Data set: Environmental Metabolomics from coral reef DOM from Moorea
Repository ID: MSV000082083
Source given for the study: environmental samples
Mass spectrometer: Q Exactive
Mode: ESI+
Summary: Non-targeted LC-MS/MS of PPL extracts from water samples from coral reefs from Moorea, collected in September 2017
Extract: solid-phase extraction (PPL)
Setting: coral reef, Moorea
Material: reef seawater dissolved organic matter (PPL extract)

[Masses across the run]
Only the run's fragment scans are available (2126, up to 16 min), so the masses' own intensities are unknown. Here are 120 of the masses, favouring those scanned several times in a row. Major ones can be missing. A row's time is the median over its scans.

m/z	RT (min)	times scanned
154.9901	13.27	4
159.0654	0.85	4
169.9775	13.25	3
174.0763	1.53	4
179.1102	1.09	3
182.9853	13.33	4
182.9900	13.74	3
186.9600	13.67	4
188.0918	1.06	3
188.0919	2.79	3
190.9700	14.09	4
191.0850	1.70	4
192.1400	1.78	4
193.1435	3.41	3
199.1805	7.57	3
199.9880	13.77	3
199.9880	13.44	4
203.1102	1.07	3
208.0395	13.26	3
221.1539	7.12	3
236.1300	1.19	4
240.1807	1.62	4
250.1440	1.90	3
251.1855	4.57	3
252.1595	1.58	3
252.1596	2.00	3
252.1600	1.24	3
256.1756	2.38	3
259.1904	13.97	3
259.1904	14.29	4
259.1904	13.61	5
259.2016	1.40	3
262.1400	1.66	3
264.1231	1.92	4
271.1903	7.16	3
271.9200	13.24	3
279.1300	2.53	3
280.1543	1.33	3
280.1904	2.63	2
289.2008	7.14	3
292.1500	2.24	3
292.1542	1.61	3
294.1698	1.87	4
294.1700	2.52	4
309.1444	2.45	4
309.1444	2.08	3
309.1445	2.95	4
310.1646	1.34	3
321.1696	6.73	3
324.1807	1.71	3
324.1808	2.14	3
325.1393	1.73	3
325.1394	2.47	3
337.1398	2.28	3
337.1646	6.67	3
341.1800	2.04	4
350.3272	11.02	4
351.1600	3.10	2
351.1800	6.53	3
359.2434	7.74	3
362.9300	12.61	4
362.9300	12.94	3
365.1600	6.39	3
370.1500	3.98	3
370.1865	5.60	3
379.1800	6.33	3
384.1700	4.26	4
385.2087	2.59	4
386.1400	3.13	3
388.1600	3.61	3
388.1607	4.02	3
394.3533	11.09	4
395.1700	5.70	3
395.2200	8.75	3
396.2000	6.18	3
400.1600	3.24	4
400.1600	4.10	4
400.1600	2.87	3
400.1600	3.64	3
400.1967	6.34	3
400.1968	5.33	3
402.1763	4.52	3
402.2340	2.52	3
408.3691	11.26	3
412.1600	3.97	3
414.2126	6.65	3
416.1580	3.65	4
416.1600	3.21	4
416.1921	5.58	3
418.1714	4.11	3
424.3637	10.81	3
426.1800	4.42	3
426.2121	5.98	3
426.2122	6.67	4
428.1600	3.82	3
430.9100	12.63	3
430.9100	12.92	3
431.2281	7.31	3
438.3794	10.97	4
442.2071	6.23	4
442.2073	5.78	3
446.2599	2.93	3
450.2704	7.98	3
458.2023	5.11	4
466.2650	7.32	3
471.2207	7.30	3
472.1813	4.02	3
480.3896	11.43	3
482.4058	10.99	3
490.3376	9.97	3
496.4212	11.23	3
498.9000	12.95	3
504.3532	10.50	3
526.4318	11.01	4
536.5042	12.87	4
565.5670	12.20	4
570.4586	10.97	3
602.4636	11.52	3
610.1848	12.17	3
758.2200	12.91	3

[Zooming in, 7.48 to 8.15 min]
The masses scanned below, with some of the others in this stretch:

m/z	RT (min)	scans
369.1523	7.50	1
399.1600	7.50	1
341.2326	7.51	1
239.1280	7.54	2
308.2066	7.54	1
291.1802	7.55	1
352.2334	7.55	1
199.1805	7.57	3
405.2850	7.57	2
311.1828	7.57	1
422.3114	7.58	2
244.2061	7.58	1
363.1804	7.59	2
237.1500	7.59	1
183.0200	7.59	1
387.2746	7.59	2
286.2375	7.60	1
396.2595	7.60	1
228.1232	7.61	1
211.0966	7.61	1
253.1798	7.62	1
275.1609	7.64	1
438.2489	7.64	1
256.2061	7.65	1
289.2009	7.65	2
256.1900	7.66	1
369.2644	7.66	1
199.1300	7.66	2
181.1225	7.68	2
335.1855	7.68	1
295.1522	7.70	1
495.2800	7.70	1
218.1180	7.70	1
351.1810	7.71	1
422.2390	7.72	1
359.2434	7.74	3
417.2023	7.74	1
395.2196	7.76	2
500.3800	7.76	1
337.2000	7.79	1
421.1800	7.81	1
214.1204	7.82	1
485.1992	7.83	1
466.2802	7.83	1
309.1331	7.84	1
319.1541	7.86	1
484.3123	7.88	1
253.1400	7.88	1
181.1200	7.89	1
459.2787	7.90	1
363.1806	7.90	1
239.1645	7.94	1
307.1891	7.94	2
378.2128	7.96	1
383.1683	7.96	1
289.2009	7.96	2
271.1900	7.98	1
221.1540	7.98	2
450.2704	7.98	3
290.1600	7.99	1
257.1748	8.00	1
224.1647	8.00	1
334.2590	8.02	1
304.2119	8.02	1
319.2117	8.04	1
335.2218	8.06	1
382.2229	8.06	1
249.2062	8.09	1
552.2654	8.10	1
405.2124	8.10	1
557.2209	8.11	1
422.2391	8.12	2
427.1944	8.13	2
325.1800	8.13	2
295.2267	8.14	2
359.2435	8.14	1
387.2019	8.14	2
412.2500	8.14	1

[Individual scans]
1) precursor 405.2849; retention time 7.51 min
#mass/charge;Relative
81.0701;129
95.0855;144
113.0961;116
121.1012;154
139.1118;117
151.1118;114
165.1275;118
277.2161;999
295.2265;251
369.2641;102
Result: A weak lead: MG 18:1;O3, C21H40O7, [M+H]+.
Peaks: 369.2641: C21H37O5+ (2 H2O lost); 295.2265: C18H31O3+; 277.2161: C18H29O2+; 165.1275: C11H17O+; 151.1118: C10H15O+; 139.1118: C9H15O+; 121.1012: C9H13+; 113.0961: C7H13O+; 95.0855: C7H11+; 81.0701: C6H9+

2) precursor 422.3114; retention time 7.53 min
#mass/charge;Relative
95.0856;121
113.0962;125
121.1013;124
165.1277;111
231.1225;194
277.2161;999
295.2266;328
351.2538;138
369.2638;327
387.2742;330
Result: Elutes with scan 1, and the two masses fit one molecule, C21H40O7, as [M+H]+ there and [M+NH4]+ here. So this ion is probably C21H44NO7+.
Peaks: 387.2742: C21H39O6+ (H2O + NH3 lost); 369.2638: C21H37O5+ (2 H2O + NH3 lost); 351.2538: C21H35O4+; 295.2266: C18H31O3+; 277.2161: C18H29O2+; 231.1225: C11H19O5+; 165.1277: C11H17O+; 121.1013: C9H13+; 113.0962: C7H13O+; 95.0856: C7H11+

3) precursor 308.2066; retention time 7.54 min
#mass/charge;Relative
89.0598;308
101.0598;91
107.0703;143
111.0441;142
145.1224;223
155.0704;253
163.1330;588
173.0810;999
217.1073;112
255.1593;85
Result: The ion is C14H30NO6+.
Peaks: 255.1593: C14H23O4+ (2 H2O + NH3 lost); 163.1330: C8H19O3+; 155.0704: C8H11O3+; 145.1224: C8H17O2+; 111.0441: C6H7O2+; 107.0703: C4H11O3+; 101.0598: C5H9O2+; 89.0598: C4H9O2+

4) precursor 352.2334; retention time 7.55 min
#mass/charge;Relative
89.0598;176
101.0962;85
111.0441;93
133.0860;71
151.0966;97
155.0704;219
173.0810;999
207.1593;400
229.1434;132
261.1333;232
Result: [M+NH4]+ of C16H30O7; best candidate, uncertain: 6-[2-[2-(2-butoxyethoxy)ethoxy]ethoxy]-6-oxohexanoic acid, CCCCOCCOCCOCCOC(=O)CCCCC(=O)O.
Peaks: 207.1593: C10H23O4+; 173.0810: C8H13O4+; 155.0704: C8H11O3+; 151.0966: C6H15O4+; 133.0860: C6H13O3+; 111.0441: C6H7O2+; 101.0962: C6H13O+; 89.0598: C4H9O2+
Candidates for C16H30O7 [M+NH4]+, with the chance of each: 6-[2-[2-(2-butoxyethoxy)ethoxy]ethoxy]-6-oxohexanoic acid, CCCCOCCOCCOCCOC(=O)CCCCC(=O)O 56%; something else 44%

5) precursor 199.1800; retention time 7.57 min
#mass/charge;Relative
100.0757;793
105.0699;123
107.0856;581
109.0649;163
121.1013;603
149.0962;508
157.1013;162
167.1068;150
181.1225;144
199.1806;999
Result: C11H23N2O+; most likely C11H22N2O as [M+H]+. No structure assigned.
Peaks: 199.1806: precursor; 121.1013: C9H13+; 109.0649: C7H9O+; 107.0856: C8H11+; 105.0699: C8H9+; 100.0757: C5H10NO+ (C6H13N lost)

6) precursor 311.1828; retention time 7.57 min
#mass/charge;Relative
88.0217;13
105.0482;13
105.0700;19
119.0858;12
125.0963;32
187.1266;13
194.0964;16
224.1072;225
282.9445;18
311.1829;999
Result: The ion is C15H28NaO5+. This ion alone may not settle the call.

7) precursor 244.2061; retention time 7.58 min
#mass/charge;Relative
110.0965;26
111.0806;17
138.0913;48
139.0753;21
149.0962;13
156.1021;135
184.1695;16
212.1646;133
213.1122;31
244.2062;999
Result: Fragments with one fitting formula: 110.0965 C7H12N+.

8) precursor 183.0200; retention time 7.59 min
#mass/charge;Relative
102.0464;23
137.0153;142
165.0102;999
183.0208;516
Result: C9H8ClO2+; most likely C9H7ClO2 as [M+H]+. No structure assigned.
Peaks: 183.0208: precursor; 165.0102: C9H6ClO+ (H2O lost); 137.0153: C8H6Cl+ (CH2O2 lost)
Candidates for C9H7ClO2 [M+H]+, with the chance of each: 4-chlorocinnamic acid, O=C(O)C=Cc1ccc(Cl)cc1 28%; 3-(2-chlorophenyl)prop-2-enoic acid, O=C(O)C=Cc1ccccc1Cl 6%; 6-chloro-3-methyl-3H-2-benzofuran-1-one, CC1OC(=O)c2cc(Cl)ccc21 4%; 3-(3-chlorophenyl)prop-2-enoic acid, O=C(O)C=Cc1cccc(Cl)c1 3%; something else 59%

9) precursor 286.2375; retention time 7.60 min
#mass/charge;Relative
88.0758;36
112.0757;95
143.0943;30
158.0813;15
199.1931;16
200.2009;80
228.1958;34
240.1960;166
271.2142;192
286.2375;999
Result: Ion formula probably C16H32NO3+.
Peaks: 286.2375: precursor; 240.1960: C14H26NO2+ (C2H6O lost); 228.1958: C13H26NO2+ (C3H6O lost); 200.2009: C12H26NO+ (C4H6O2 lost); 158.0813: C7H12NO3+; 112.0757: C6H10NO+; 88.0758: C4H10NO+

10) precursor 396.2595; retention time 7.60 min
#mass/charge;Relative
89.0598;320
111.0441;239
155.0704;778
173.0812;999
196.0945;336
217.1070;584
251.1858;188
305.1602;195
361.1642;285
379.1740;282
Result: [M+NH4]+ of C18H34O8; a weak lead is CCCCOCCOCCOCCOCCOC(=O)CCCCC(=O)O or something close to it.
Peaks: 251.1858: C12H27O5+; 217.1070: C10H17O5+; 173.0812: C8H13O4+; 155.0704: C8H11O3+; 111.0441: C6H7O2+; 89.0598: C4H9O2+
Candidates for C18H34O8 [M+NH4]+, with the chance of each: CCCCOCCOCCOCCOCCOC(=O)CCCCC(=O)O 37%; something else 63%

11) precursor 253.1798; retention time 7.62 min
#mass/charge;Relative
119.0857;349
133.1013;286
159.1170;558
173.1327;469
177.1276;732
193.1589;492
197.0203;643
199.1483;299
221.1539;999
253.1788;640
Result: C15H25O3+; most likely C15H24O3 as [M+H]+. No structure assigned.
Peaks: 253.1788: precursor; 221.1539: C14H21O2+ (CH4O lost); 199.1483: C15H19+ (3 H2O lost); 193.1589: C13H21O+ (C2H4O2 lost); 177.1276: C12H17O+ (C3H8O2 lost); 173.1327: C13H17+; 159.1170: C12H15+; 133.1013: C10H13+; 119.0857: C9H11+

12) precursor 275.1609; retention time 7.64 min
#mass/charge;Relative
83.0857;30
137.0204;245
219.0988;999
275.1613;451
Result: Ion formula probably C15H24NaO3+.
Peaks: 275.1613: precursor; 219.0988: C11H16NaO3+ (C4H8 lost); 137.0204: C5H6NaO3+

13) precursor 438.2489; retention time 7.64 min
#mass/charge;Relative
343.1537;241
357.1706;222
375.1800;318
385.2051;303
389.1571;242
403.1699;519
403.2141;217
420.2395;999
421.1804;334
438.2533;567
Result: Mass differences fit H2O to 420.2395.

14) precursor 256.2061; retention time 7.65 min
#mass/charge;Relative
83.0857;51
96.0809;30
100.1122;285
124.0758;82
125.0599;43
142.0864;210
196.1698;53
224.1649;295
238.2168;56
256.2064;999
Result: Ion formula probably C18H26N+. May be an in-source fragment.

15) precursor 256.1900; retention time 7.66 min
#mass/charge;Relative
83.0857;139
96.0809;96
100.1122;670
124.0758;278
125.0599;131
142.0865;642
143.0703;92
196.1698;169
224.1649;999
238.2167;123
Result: C14H26NO3+; most likely C14H25NO3 as [M+H]+. No structure assigned.
Peaks: 224.1649: C13H22NO2+ (CH4O lost); 196.1698: C12H22NO+ (C2H4O2 lost); 143.0703: C7H11O3+; 142.0865: C7H12NO2+; 125.0599: C7H9O2+; 124.0758: C7H10NO+; 100.1122: C6H14N+; 96.0809: C6H10N+; 83.0857: C6H11+

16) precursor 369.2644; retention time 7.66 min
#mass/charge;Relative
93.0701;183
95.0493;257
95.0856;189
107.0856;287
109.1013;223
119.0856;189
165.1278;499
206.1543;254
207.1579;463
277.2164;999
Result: The ion is C21H37O5+. Likely class: Fatty Acyls.
Peaks: 277.2164: C18H29O2+ (C3H8O3 lost); 165.1278: C11H17O+; 119.0856: C9H11+; 109.1013: C8H13+; 107.0856: C8H11+; 95.0856: C7H11+; 95.0493: C6H7O+; 93.0701: C7H9+

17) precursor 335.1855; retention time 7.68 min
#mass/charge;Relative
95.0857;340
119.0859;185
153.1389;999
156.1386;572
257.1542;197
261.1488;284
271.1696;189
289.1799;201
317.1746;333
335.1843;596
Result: Ion formula probably C19H27O5+.
Peaks: 335.1843: precursor; 317.1746: C19H25O4+ (H2O lost); 289.1799: C18H25O3+ (CH2O2 lost); 271.1696: C18H23O2+ (CH2O2 + H2O lost); 261.1488: C16H21O3+ (C3H6O2 lost); 257.1542: C17H21O2+ (C2H6O3 lost); 119.0859: C9H11+; 95.0857: C7H11+

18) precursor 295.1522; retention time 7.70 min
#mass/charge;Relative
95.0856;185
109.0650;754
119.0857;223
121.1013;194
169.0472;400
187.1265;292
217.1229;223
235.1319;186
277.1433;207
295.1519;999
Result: Ion formula probably C14H24NaO5+.
Peaks: 295.1519: precursor; 217.1229: C14H17O2+; 169.0472: C6H10NaO4+; 121.1013: C9H13+; 119.0857: C9H11+; 109.0650: C7H9O+; 95.0856: C7H11+

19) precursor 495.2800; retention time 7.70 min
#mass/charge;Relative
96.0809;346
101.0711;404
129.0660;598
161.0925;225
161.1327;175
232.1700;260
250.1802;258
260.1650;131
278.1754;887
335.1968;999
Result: Fragments with one fitting formula: 161.1327 C12H17+, 161.0925 C6H13N2O3+, 129.0660 C5H9N2O2+, 101.0711 C4H9N2O+, 96.0809 C6H10N+.

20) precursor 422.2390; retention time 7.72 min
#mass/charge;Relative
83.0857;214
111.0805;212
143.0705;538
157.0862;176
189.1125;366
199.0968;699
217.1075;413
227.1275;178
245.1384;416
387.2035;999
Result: The ion is C19H36NO9+. Likely class: Glycerolipids.
Peaks: 245.1384: C12H21O5+; 227.1275: C12H19O4+; 217.1075: C10H17O5+; 199.0968: C10H15O4+; 189.1125: C9H17O4+; 157.0862: C8H13O3+; 143.0705: C7H11O3+; 111.0805: C7H11O+; 83.0857: C6H11+

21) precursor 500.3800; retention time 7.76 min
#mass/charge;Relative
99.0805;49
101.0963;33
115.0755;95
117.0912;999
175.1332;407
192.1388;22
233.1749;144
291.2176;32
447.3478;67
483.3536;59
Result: [M+NH4]+ of C24H50O9, probably PPG (8), CC(O)COC(C)COC(C)COC(C)COC(C)COC(C)COC(C)COC(C)CO. Likely class: Organooxygen compounds.
Peaks: 483.3536: C24H51O9+ (NH3 lost); 233.1749: C12H25O4+; 175.1332: C9H19O3+; 117.0912: C6H13O2+; 115.0755: C6H11O2+; 99.0805: C6H11O+
Candidates for C24H50O9 [M+NH4]+, with the chance of each: PPG (8), CC(O)COC(C)COC(C)COC(C)COC(C)COC(C)COC(C)COC(C)CO 77%; OCCCOCCCOCCCOCCCOCCCOCCCOCCCOCCCO 5%; CC(O)COC(C)COC(C)COC(C)COCC(C)OCC(C)OCC(C)OCC(C)O 4%; something else 14%

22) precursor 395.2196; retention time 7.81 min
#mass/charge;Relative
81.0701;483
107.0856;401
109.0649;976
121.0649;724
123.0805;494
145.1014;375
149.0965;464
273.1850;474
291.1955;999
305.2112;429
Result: Ion formula probably C19H36ClO6+. This ion alone may not settle the call.
Peaks: 305.2112: C19H29O3+; 291.1955: C18H27O3+; 273.1850: C18H25O2+; 149.0965: C10H13O+; 145.1014: C11H13+; 123.0805: C8H11O+; 121.0649: C8H9O+; 109.0649: C7H9O+; 107.0856: C8H11+; 81.0701: C6H9+

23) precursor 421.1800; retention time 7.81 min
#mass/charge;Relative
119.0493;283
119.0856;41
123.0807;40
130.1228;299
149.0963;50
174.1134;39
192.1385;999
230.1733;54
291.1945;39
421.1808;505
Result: Ranked ion formulas (unconfirmed): C15H30N2NaO10+, score 0.13. Fragments with one fitting formula: 149.0963 C10H13O+, 130.1228 C7H16NO+.

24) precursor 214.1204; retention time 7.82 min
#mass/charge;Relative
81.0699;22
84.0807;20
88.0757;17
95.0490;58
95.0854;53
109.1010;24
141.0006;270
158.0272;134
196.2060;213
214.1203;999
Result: The ion is C12H17NNaO+. This ion alone may not settle the call.

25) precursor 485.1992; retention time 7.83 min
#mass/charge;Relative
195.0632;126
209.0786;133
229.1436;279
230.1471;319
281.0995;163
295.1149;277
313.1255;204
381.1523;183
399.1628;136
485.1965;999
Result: Unknown.

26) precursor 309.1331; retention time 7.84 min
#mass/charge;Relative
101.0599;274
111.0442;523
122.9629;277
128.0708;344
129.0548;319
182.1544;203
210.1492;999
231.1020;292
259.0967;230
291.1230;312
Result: C16H21O6+; most likely C16H20O6 as [M+H]+. No structure assigned. A better scan would help confirm this.
Peaks: 291.1230: C16H19O5+ (H2O lost); 259.0967: C15H15O4+; 231.1020: C14H15O3+ (C2H6O3 lost); 129.0548: C6H9O3+; 111.0442: C6H7O2+; 101.0599: C5H9O2+
Candidates for C16H20O6 [M+H]+, with the chance of each: COC1=C(OC)C(=O)C(CCC2(C)CCC(=O)O2)=C(C)C1=O 21%; COC1=C(OC)C(=O)C(CC=C(C)CCC(=O)O)=C(C)C1=O 13%; COCC12C(=O)C(OC)=CC(=O)C1CC=C(C)C2CC(=O)O 6%; C=CCC1=C(C(C)(C)CC(=O)O)C(=O)C(OC)=C(OC)C1=O 3%; something else 57%

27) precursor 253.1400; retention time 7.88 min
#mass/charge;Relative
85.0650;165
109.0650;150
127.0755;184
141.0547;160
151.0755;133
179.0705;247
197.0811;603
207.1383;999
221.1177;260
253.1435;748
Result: Fragments with one fitting formula: 127.0755 C7H11O2+, 85.0650 C5H9O+.

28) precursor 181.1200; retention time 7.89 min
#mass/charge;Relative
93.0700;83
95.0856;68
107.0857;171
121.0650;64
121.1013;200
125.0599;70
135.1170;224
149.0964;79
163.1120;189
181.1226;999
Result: Fragments with one fitting formula: 121.0650 C8H9O+, 107.0857 C8H11+.

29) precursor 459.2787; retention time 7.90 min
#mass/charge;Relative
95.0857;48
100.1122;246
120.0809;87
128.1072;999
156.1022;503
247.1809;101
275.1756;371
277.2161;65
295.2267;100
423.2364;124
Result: Ranked ion formulas (unconfirmed): C25H39N4O2S+, score 0.27. Fragments with one fitting formula: 156.1022 C8H14NO2+, 128.1072 C7H14NO+, 120.0809 C8H10N+, 100.1122 C6H14N+.

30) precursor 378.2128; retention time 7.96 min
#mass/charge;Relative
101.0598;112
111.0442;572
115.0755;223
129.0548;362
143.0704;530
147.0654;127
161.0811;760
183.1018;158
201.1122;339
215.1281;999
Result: C17H32NO8+; most likely C17H28O8 as [M+NH4]+. No structure assigned. Likely class: Carboxylic acids and derivatives.
Peaks: 215.1281: C11H19O4+; 201.1122: C10H17O4+; 183.1018: C10H15O3+; 161.0811: C7H13O4+; 147.0654: C6H11O4+; 143.0704: C7H11O3+; 129.0548: C6H9O3+; 115.0755: C6H11O2+; 111.0442: C6H7O2+; 101.0598: C5H9O2+
Candidates for C17H28O8 [M+NH4]+, with the chance of each: COC(=O)CCCCC(=O)OCCCCOC(=O)CCCCC(=O)O (in silico) 7%; O=C(O)CCCCCC(=O)OCCCCOC(=O)CCCCC(=O)O (in silico) 4%; something else 89%

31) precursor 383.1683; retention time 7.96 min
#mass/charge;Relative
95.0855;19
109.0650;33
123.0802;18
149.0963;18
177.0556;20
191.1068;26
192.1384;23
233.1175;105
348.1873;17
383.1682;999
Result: Elutes with scan 30, and together they fit one molecule, C17H28O8, as [M+NH4]+ there and [M+Na]+ here. The ion is then C17H28NaO8+.
Peaks: 383.1682: precursor; 233.1175: C14H17O3+; 191.1068: C12H15O2+; 177.0556: C10H9O3+; 149.0963: C10H13O+; 123.0802: C8H11O+; 109.0650: C7H9O+; 95.0855: C7H11+

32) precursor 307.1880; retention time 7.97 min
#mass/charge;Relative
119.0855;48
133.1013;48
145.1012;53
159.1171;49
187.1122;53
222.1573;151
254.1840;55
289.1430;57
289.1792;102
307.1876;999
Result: Ion formula probably C16H28NaO4+. This spectrum alone may not be enough to confirm it.
Peaks: 307.1876: precursor; 187.1122: C13H15O+; 159.1171: C12H15+; 145.1012: C11H13+; 133.1013: C10H13+; 119.0855: C9H11+

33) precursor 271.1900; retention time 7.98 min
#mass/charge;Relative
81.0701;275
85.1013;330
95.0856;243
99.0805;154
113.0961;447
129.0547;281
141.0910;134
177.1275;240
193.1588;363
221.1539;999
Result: C15H27O4+; most likely C15H26O4 as [M+H]+. No structure assigned.
Peaks: 221.1539: C14H21O2+; 193.1588: C13H21O+ (C2H6O3 lost); 177.1275: C12H17O+; 141.0910: C8H13O2+; 129.0547: C6H9O3+; 113.0961: C7H13O+; 99.0805: C6H11O+; 95.0856: C7H11+; 85.1013: C6H13+; 81.0701: C6H9+

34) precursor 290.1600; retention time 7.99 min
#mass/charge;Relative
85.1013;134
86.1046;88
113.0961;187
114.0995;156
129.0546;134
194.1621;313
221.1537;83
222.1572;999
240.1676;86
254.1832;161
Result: The ion is C13H24NO6+. A better scan would help confirm this. Some main peaks are unassigned, so the spectrum may be mixed.

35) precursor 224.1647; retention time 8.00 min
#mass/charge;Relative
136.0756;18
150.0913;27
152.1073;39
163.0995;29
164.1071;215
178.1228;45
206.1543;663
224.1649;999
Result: C13H22NO2+; most likely C13H21NO2 as [M+H]+. No structure assigned.
Peaks: 224.1649: precursor; 206.1543: C13H20NO+ (H2O lost); 178.1228: C11H16NO+ (C2H6O lost); 164.1071: C10H14NO+ (C3H8O lost); 152.1073: C9H14NO+ (C4H8O lost); 150.0913: C9H12NO+ (C4H10O lost)

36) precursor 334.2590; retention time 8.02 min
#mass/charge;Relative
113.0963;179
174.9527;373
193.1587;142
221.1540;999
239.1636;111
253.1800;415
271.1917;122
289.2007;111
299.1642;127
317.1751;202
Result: C17H36NO5+; most likely C17H32O5 as [M+NH4]+. No structure assigned.
Peaks: 289.2007: C15H29O5+ (C2H7N lost); 253.1800: C15H25O3+; 239.1636: C14H23O3+; 221.1540: C14H21O2+; 113.0963: C7H13O+

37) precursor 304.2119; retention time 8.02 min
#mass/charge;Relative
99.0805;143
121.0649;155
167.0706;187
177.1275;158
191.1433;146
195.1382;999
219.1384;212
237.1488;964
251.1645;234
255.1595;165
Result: The ion is C15H30NO5+.
Peaks: 255.1595: C14H23O4+; 251.1645: C15H23O3+ (2 H2O + NH3 lost); 237.1488: C14H21O3+; 219.1384: C14H19O2+; 195.1382: C12H19O2+; 191.1433: C13H19O+; 177.1275: C12H17O+; 167.0706: C9H11O3+; 121.0649: C8H9O+; 99.0805: C6H11O+

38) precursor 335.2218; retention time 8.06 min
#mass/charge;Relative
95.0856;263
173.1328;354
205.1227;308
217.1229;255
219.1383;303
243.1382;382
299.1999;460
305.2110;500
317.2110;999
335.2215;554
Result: The ion is C20H31O4+.
Peaks: 335.2215: precursor; 317.2110: C20H29O3+ (H2O lost); 305.2110: C19H29O3+ (CH2O lost); 299.1999: C20H27O2+ (2 H2O lost); 219.1383: C14H19O2+; 217.1229: C14H17O2+; 205.1227: C13H17O2+; 173.1328: C13H17+; 95.0856: C7H11+

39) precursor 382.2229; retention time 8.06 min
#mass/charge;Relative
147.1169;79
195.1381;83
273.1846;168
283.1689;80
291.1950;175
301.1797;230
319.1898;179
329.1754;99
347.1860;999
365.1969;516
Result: C20H32NO6+; most likely C20H28O6 as [M+NH4]+. No structure assigned.
Peaks: 365.1969: C20H29O6+ (NH3 lost); 347.1860: C20H27O5+ (H2O + NH3 lost); 329.1754: C20H25O4+ (2 H2O + NH3 lost); 319.1898: C19H27O4+ (CH5NO2 lost); 301.1797: C19H25O3+; 291.1950: C18H27O3+ (C2H5NO3 lost); 283.1689: C19H23O2+; 273.1846: C18H25O2+; 195.1381: C12H19O2+; 147.1169: C11H15+

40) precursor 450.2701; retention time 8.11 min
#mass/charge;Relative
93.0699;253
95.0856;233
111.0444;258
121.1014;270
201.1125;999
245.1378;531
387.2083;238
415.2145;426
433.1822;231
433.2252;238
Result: Ion formula probably C21H40NO9+.
Peaks: 245.1378: C12H21O5+; 201.1125: C10H17O4+; 121.1014: C9H13+; 111.0444: C6H7O2+; 95.0856: C7H11+; 93.0699: C7H9+

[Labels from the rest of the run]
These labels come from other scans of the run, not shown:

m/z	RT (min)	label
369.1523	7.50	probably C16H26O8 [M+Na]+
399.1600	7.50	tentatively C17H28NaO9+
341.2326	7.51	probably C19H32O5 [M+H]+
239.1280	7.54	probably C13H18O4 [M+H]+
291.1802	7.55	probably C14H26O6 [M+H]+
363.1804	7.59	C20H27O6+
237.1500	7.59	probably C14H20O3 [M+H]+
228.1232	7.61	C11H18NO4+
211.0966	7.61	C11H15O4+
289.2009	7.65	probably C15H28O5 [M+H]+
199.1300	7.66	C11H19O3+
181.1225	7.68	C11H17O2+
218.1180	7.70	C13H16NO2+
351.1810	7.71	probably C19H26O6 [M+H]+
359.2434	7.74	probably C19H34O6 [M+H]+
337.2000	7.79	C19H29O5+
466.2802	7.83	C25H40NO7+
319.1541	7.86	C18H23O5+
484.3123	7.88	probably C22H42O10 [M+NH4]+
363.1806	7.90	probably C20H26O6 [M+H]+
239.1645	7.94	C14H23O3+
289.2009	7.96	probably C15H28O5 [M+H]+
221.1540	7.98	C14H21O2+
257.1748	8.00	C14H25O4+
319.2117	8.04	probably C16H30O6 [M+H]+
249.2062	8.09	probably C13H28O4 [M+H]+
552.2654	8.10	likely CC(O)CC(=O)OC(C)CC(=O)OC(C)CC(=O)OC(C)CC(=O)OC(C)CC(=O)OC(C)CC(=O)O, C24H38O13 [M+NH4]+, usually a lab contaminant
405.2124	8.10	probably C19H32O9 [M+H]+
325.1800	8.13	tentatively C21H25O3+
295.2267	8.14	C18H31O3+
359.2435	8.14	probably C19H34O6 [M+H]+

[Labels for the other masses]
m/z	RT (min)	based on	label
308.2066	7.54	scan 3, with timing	probably [M+NH4]+ of the molecule that gives 291.1802 (C14H26O6)
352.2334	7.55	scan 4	tentatively 6-[2-[2-(2-butoxyethoxy)ethoxy]ethoxy]-6-oxohexanoic acid, C16H30O7 [M+NH4]+, usually a lab contaminant
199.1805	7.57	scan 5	probably C11H22N2O [M+H]+
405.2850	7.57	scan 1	tentatively MG 18:1;O3, C21H40O7 [M+H]+
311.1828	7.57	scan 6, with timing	probably [M+Na]+ of the molecule that gives 289.2009 (C15H28O5)
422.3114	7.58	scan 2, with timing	probably [M+NH4]+ of the molecule that gives 405.2850 (tentatively MG 18:1;O3)
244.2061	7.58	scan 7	unknown
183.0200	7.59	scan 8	probably C9H7ClO2 [M+H]+
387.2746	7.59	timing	probably [M+H-H2O]+ of the molecule that gives 405.2850 (tentatively MG 18:1;O3)
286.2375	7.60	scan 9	tentatively C16H32NO3+
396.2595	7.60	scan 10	tentatively CCCCOCCOCCOCCOCCOC(=O)CCCCC(=O)O or an isomer, C18H34O8 [M+NH4]+, usually a lab contaminant
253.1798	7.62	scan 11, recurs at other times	probably C15H24O3 [M+H]+ (perhaps background, or a peak's tail)
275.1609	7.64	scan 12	tentatively C15H24NaO3+
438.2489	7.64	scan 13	unknown
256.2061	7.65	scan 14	tentatively C18H26N+
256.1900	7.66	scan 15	probably C14H25NO3 [M+H]+
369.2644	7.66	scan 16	C21H37O5+
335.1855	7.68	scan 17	tentatively C19H27O5+
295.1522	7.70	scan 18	tentatively C14H24NaO5+
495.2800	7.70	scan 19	unknown
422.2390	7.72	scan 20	C19H36NO9+
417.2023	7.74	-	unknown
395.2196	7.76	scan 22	tentatively C19H36ClO6+
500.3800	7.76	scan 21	likely PPG (8), C24H50O9 [M+NH4]+, usually a lab contaminant
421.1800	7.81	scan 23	unknown
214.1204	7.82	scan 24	probably C12H17NNaO+
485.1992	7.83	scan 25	unknown
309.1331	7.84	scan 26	probably C16H20O6 [M+H]+
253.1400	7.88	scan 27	unknown
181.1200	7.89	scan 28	unknown
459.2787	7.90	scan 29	unknown
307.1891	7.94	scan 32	tentatively C16H28NaO4+
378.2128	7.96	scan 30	probably C17H28O8 [M+NH4]+
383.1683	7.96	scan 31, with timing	probably [M+Na]+ of the molecule that gives 378.2128 (C17H28O8)
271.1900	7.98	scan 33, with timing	probably [M+H-H2O]+ of the molecule that gives 289.2009 (C15H28O5)
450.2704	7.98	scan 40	tentatively C21H40NO9+
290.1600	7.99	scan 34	probably C13H24NO6+ (the spectrum may be mixed)
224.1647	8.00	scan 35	probably C13H21NO2 [M+H]+
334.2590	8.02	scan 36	probably C17H32O5 [M+NH4]+
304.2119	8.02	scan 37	C15H30NO5+
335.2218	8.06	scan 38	C20H31O4+
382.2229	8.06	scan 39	probably C20H28O6 [M+NH4]+
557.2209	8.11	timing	probably [M+Na]+ of the molecule that gives 552.2654 (C24H38O13), usually a lab contaminant
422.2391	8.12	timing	probably [M+NH4]+ of the molecule that gives 405.2124 (C19H32O9)
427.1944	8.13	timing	probably [M+Na]+ of the molecule that gives 405.2124 (C19H32O9)
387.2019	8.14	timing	probably [M+H-H2O]+ of the molecule that gives 405.2124 (C19H32O9)
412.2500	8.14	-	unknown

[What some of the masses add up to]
- At 7.55 min, 2 masses probably come from one molecule, C14H26O6: 291.1802 [M+H]+ and 308.2066 [M+NH4]+.
- At 7.57 min, 3 masses probably come from one molecule, tentatively MG 18:1;O3 (C21H40O7): 405.2850 [M+H]+, 422.3114 [M+NH4]+ and 387.2746 [M+H-H2O]+.
- At 7.65 min, 2 masses probably come from one molecule, C15H28O5: 289.2009 [M+H]+ and 311.1828 [M+Na]+.
- At 7.96 min, 2 masses probably come from one molecule, C17H28O8: 378.2128 [M+NH4]+ and 383.1683 [M+Na]+.
- At 7.96 min, 2 masses probably come from one molecule, C15H28O5: 289.2009 [M+H]+ and 271.1900 [M+H-H2O]+.
- At 8.10 min, 2 masses probably come from one molecule, likely CC(O)CC(=O)OC(C)CC(=O)OC(C)CC(=O)OC(C)CC(=O)OC(C)CC(=O)OC(C)CC(=O)O (C24H38O13), usually a lab contaminant: 552.2654 [M+NH4]+ and 557.2209 [M+Na]+.
- At 8.10 min, 4 masses probably come from one molecule, C19H32O9: 405.2124 [M+H]+, 427.1944 [M+Na]+, 422.2391 [M+NH4]+ and 387.2019 [M+H-H2O]+.